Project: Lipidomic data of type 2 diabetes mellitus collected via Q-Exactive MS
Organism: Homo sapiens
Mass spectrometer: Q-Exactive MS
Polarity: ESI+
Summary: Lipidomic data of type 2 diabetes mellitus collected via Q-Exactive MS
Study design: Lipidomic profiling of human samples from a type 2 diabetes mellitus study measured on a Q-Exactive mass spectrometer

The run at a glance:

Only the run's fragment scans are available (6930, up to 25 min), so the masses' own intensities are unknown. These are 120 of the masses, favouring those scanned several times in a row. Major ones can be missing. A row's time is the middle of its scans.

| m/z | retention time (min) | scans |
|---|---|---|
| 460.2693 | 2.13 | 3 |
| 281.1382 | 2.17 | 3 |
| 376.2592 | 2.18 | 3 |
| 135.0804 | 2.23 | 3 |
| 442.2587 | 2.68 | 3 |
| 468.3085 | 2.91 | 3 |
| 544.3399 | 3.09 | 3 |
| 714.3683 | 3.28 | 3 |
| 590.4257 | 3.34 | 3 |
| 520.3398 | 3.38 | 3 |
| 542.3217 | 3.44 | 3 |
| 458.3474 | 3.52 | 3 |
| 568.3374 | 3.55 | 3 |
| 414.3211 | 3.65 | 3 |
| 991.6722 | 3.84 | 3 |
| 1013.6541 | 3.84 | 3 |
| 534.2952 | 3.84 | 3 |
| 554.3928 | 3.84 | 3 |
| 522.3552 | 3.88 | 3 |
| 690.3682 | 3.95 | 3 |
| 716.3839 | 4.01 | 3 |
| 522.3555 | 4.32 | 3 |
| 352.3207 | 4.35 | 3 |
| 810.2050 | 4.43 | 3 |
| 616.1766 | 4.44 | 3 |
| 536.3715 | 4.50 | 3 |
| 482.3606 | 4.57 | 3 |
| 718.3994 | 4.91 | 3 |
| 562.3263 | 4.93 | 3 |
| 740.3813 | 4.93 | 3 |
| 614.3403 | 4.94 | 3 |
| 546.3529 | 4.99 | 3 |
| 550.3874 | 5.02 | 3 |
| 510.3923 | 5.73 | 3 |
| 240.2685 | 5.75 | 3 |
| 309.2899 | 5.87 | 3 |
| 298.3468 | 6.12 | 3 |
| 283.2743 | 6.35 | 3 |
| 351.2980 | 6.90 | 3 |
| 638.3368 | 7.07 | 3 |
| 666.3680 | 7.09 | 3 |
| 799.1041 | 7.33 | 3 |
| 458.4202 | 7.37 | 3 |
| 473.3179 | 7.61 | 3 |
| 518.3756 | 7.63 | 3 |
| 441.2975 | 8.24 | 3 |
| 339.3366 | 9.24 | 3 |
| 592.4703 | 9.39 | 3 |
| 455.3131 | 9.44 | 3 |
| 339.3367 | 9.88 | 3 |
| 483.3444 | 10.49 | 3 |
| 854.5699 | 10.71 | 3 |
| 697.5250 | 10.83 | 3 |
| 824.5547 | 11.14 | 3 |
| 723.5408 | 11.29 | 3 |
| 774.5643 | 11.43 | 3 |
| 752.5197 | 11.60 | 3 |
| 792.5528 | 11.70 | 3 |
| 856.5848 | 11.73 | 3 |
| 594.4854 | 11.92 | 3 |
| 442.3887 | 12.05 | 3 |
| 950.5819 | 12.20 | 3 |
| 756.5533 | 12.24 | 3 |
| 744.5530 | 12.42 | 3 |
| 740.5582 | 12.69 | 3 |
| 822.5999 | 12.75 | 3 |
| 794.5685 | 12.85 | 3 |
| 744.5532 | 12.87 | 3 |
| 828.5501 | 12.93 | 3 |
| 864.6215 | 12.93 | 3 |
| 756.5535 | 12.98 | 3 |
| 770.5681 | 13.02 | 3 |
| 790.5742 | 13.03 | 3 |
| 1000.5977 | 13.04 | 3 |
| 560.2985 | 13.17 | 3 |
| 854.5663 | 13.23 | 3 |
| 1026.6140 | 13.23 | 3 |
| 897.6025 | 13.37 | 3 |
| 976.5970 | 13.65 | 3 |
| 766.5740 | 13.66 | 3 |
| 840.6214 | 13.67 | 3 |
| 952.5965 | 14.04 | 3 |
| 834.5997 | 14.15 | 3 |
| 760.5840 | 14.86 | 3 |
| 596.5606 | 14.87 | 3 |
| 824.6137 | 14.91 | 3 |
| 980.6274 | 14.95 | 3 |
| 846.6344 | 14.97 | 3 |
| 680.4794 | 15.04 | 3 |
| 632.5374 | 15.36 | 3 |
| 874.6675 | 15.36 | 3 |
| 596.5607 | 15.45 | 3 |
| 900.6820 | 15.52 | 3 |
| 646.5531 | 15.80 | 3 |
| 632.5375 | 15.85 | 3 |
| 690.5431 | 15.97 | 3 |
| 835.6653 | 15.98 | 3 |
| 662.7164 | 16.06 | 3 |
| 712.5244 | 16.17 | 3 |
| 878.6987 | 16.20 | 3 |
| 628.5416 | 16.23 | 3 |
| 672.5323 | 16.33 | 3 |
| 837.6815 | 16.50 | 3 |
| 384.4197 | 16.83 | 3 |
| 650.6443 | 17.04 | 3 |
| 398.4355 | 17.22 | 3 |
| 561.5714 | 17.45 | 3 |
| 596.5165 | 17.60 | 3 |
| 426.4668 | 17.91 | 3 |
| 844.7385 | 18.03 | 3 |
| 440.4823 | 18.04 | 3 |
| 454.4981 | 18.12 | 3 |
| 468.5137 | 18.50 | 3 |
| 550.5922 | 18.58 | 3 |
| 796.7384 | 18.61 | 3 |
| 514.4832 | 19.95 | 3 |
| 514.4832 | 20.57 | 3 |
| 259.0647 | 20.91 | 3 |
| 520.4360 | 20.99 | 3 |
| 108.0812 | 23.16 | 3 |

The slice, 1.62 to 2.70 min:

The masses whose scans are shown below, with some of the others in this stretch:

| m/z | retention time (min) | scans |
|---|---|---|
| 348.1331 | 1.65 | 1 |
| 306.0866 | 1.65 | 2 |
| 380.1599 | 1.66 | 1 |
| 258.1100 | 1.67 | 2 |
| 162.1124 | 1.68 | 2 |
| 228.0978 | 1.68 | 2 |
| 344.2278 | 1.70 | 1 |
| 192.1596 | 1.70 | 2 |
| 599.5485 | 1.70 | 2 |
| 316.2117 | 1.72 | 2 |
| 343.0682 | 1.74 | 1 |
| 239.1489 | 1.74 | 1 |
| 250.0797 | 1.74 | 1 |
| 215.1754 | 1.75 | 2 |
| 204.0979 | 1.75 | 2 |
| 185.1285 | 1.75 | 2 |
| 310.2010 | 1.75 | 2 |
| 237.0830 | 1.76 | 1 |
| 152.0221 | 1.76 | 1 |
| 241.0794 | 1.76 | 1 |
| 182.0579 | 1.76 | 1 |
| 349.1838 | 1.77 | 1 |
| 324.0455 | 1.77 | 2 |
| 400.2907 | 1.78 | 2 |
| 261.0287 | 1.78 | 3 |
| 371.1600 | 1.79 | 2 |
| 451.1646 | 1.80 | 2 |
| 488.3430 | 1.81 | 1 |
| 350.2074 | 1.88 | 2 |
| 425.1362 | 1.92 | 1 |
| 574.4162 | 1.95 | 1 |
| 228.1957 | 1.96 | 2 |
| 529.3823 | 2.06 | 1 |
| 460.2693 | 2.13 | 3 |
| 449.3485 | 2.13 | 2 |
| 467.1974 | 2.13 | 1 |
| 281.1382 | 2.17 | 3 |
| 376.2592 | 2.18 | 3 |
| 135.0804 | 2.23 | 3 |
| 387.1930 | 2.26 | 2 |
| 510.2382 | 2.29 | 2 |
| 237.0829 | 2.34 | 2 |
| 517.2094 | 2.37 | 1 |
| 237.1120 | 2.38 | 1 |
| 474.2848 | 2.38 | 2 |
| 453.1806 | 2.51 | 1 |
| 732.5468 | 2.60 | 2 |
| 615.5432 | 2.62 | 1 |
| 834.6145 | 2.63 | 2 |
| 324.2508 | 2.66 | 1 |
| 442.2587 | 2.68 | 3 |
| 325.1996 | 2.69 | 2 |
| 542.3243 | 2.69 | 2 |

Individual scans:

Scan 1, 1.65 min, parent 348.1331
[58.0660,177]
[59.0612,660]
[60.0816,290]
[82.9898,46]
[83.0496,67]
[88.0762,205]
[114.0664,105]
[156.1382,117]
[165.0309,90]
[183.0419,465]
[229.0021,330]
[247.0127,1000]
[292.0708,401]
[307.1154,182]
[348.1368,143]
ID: Precursor loses C4H8 to 292.0708. Small ions: 114.0664 C4H8N3O+, 88.0762 C4H10NO+, 83.0496 C5H7O+. Formula: undetermined. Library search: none.

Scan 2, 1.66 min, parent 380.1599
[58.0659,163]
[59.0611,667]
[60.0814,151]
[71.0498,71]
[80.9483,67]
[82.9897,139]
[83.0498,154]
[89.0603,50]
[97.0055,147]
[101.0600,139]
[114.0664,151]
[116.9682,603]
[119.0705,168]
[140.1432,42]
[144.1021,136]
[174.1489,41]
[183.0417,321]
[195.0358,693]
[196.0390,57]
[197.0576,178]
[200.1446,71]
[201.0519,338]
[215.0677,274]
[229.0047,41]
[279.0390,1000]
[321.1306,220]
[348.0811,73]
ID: Small ions: 119.0705 C5H11O3+, 83.0498 C5H7O+, 60.0814 C3H10N+, 59.0611 C2H7N2+, 58.0659 C3H8N+. Formula: undetermined. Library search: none.

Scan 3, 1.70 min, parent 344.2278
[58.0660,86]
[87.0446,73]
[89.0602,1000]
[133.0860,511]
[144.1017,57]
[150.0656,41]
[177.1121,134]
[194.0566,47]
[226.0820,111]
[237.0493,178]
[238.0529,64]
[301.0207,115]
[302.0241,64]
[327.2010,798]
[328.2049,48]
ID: Fragments: 133.0860 C6H13O3+, 89.0602 C4H9O2+. Best structure, with high confidence: heptaethylene glycol, OCCOCCOCCOCCOCCOCCOCCO (C14H30O8, [M+NH4]+). Class: Organooxygen compounds.
Candidates for C14H30O8 [M+NH4]+, with the chance of each:
  0.92 heptaethylene glycol, OCCOCCOCCOCCOCCOCCOCCO
  0.08 not listed

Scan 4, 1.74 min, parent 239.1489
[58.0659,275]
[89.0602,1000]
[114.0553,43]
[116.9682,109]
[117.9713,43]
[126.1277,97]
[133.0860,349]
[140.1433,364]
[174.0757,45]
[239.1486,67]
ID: Peaks explained: 133.0860 C6H13O3+, 89.0602 C4H9O2+. [M+H]+ of C10H22O6; best candidate, uncertain: pentaethylene glycol, OCCOCCOCCOCCOCCO.
Candidates for C10H22O6 [M+H]+, with the chance of each:
  0.61 pentaethylene glycol, OCCOCCOCCOCCOCCO
  0.39 not listed

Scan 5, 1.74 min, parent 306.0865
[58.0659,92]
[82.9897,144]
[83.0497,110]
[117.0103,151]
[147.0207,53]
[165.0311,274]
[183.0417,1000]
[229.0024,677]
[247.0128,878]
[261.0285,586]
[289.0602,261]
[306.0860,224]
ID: Precursor loses NH3 to 289.0602, C2H7N to 261.0285, C3H9N to 247.0128. Small ions: 83.0497 C5H7O+. Formula: undetermined. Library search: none.

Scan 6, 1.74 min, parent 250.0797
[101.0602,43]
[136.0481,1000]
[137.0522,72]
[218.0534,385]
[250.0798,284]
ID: Precursor loses CH4O to 218.0534. Assigned product ions: 218.0534 C8H9N3NaO3+, 136.0481 C4H7N3NaO+, 101.0602 C5H9O2+. Best ion formula, uncertain: C9H13N3NaO4+.

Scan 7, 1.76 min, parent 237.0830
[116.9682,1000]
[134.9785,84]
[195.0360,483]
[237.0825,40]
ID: Likely inorganic or metal-containing ion.

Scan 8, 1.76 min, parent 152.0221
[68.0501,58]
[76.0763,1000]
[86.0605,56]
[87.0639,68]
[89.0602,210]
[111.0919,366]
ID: Best ion formula, uncertain: C4H7KN3O+. This ion alone may not settle the call. Some main peaks are unassigned, so the spectrum may be mixed.

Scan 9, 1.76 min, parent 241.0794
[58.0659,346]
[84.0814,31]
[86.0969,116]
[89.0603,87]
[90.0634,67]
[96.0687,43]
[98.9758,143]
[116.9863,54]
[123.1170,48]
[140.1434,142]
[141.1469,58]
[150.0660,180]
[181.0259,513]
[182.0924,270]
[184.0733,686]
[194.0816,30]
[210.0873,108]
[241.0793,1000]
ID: Small ions: 89.0603 C4H9O2+, 86.0969 C5H12N+. Formula: undetermined. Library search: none.

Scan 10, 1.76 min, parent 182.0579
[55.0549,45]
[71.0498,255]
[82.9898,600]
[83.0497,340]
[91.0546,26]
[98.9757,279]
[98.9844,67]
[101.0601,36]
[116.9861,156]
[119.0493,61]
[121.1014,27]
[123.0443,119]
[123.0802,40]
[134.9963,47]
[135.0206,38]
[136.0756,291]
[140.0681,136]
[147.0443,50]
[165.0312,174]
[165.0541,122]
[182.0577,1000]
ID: Precursor loses NH3 to 165.0312. Best ion formula, uncertain: C10H9NNaO+. This ion alone may not settle the call.

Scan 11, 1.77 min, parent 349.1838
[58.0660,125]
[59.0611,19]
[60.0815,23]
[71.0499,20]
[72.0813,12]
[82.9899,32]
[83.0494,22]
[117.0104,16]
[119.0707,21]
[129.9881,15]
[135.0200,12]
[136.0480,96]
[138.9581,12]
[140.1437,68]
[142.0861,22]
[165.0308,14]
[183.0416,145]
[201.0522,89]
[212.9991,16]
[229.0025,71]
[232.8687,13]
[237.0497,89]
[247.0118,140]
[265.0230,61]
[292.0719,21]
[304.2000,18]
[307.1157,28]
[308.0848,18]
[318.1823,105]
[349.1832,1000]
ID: Appears at about the same time as scan 3, and the two masses fit one molecule, C14H30O8, as [M+NH4]+ there and [M+Na]+ here. The ion is then C14H30NaO8+.

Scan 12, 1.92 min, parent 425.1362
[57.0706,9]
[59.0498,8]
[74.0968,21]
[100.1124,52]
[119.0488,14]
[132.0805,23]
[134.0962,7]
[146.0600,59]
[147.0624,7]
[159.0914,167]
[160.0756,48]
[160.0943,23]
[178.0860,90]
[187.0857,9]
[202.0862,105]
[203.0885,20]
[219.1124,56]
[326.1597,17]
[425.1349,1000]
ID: The ion is C22H26KO6+. This ion alone may not settle the call.

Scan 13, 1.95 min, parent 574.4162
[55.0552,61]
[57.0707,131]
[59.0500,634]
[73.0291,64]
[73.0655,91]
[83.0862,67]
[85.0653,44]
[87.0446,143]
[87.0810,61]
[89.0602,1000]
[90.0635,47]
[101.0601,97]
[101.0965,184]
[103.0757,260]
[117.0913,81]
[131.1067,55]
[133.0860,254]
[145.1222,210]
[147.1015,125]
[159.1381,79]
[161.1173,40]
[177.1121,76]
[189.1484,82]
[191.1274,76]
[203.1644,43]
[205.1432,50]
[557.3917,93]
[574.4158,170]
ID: Fragment formulas: 103.0757 C5H11O2+, 89.0602 C4H9O2+, 59.0500 C3H7O+. Likely formula C27H56O11 ([M+NH4]+, ion C27H60NO11+). Class: Organooxygen compounds.
Candidates for C27H56O11 [M+NH4]+, with the chance of each:
  0.21 CCCCOCCOCCOCCOCCOCCOCCOCCOCCOCCOCCOC(C)C
  0.06 CCCCOCCOCCOCCOCCOCCOCCOCCOCCOCCOCCOCCC
  0.73 not listed

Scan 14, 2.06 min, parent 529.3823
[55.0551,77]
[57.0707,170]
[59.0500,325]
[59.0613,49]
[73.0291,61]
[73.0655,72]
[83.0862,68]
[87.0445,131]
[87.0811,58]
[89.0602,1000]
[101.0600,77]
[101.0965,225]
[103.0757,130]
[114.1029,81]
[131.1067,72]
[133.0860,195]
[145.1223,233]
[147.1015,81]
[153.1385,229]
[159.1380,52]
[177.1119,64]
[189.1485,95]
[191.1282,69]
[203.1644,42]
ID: Small ions: 133.0860 C6H13O3+, 103.0757 C5H11O2+, 101.0965 C6H13O+, 89.0602 C4H9O2+, 87.0445 C4H7O2+. Formula: undetermined. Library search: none.

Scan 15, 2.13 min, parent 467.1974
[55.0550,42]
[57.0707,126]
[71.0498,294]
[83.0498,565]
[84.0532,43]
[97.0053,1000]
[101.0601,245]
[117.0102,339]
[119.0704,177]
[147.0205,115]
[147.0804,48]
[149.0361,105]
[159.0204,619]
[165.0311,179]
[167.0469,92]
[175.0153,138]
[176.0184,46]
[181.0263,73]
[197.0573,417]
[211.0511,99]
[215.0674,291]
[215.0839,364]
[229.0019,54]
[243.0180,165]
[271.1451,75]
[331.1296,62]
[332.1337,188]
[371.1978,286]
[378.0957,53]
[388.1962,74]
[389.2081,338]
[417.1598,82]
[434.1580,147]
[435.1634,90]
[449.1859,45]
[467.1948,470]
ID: Small ions: 119.0704 C5H11O3+, 101.0601 C5H9O2+, 83.0498 C5H7O+, 71.0498 C4H7O+. Formula: undetermined. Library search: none.

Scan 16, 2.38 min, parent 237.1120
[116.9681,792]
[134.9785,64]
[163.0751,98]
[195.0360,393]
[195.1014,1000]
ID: Precursor loses C2H2O to 195.1014. Assigned ions: 195.1014 C11H15O3+, 163.0751 C10H11O2+. The ion is C13H17O4+. Some main peaks are unassigned, so the spectrum may be mixed.

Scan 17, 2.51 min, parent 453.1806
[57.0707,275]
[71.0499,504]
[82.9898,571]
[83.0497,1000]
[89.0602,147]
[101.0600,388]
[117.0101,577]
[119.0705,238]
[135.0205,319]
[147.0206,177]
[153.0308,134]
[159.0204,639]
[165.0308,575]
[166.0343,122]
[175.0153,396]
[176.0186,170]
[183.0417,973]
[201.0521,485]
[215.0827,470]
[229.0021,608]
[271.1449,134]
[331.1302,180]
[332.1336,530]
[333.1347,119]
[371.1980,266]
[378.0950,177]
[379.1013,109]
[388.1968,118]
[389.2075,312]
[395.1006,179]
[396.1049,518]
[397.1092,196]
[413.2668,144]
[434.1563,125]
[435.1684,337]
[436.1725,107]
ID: Small ions: 119.0705 C5H11O3+, 101.0600 C5H9O2+, 89.0602 C4H9O2+, 83.0497 C5H7O+, 71.0499 C4H7O+. Formula: undetermined. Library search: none.

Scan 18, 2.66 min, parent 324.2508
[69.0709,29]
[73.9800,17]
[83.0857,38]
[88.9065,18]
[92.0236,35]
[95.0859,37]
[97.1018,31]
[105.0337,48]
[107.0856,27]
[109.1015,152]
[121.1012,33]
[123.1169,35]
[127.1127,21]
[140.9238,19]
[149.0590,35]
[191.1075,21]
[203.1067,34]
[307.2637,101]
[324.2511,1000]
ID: Likely formula C17H35NO3 ([M+Na]+, ion C17H35NNaO3+). This ion alone may not settle the call.

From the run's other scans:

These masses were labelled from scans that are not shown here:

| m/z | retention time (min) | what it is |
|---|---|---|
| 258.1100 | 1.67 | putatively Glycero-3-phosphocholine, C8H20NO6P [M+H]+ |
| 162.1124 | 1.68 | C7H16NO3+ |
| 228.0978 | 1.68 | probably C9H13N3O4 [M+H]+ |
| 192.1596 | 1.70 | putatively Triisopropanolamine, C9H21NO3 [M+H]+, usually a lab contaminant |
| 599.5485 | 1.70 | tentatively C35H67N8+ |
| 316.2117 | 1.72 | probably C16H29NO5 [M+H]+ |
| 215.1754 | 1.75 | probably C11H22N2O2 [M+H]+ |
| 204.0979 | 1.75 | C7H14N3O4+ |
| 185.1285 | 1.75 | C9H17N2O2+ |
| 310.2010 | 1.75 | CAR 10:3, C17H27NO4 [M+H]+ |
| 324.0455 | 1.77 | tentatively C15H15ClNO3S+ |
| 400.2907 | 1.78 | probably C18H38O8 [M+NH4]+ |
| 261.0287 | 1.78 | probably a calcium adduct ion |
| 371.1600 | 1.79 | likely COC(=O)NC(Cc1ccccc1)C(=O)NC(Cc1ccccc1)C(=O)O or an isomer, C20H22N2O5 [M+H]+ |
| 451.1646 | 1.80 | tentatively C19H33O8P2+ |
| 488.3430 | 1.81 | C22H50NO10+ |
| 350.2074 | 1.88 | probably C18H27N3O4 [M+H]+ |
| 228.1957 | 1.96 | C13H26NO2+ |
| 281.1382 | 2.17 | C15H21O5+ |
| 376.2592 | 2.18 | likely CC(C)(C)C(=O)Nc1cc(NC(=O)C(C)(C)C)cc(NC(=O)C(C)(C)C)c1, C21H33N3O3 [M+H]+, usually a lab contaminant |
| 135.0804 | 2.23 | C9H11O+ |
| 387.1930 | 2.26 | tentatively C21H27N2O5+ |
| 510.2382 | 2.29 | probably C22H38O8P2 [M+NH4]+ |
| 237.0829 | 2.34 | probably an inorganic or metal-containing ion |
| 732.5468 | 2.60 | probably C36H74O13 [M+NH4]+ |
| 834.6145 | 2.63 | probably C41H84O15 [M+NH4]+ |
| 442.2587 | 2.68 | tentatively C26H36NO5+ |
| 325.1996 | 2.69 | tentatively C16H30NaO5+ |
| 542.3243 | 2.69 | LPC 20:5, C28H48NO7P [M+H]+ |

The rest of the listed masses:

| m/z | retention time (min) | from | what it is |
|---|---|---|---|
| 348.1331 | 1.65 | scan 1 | no label |
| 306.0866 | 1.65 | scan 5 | no label |
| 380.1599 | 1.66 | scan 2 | no label |
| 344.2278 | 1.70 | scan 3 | heptaethylene glycol, C14H30O8 [M+NH4]+, usually a lab contaminant |
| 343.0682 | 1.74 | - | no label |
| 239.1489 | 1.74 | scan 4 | tentatively pentaethylene glycol, C10H22O6 [M+H]+, usually a lab contaminant |
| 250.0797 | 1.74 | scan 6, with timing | probably [M+Na]+ of the molecule that gives 228.0978 (C9H13N3O4) |
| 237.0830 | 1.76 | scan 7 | probably an inorganic or metal-containing ion |
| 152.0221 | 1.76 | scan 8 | tentatively C4H7KN3O+ (the spectrum may be mixed) |
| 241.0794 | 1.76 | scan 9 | no label |
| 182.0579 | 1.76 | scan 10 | tentatively C10H9NNaO+ |
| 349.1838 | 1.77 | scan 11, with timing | probably [M+Na]+ of the molecule that gives 344.2278 (heptaethylene glycol), usually a lab contaminant |
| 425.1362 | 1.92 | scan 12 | probably C22H26KO6+ |
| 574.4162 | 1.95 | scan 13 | probably C27H56O11 [M+NH4]+ |
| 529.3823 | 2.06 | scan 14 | no label |
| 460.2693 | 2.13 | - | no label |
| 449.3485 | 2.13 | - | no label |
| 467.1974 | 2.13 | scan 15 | no label |
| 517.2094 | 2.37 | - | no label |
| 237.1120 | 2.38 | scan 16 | probably C13H17O4+ (the spectrum may be mixed) |
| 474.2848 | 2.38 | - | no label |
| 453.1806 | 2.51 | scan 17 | no label |
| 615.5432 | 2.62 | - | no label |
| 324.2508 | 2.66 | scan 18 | probably C17H35NO3 [M+Na]+ |

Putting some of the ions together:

- At 1.68 min, 2 masses probably come from one molecule, C9H13N3O4: 228.0978 [M+H]+ and 250.0797 [M+Na]+.
- At 1.70 min, 2 masses probably come from one molecule, heptaethylene glycol (C14H30O8), usually a lab contaminant: 344.2278 [M+NH4]+ and 349.1838 [M+Na]+.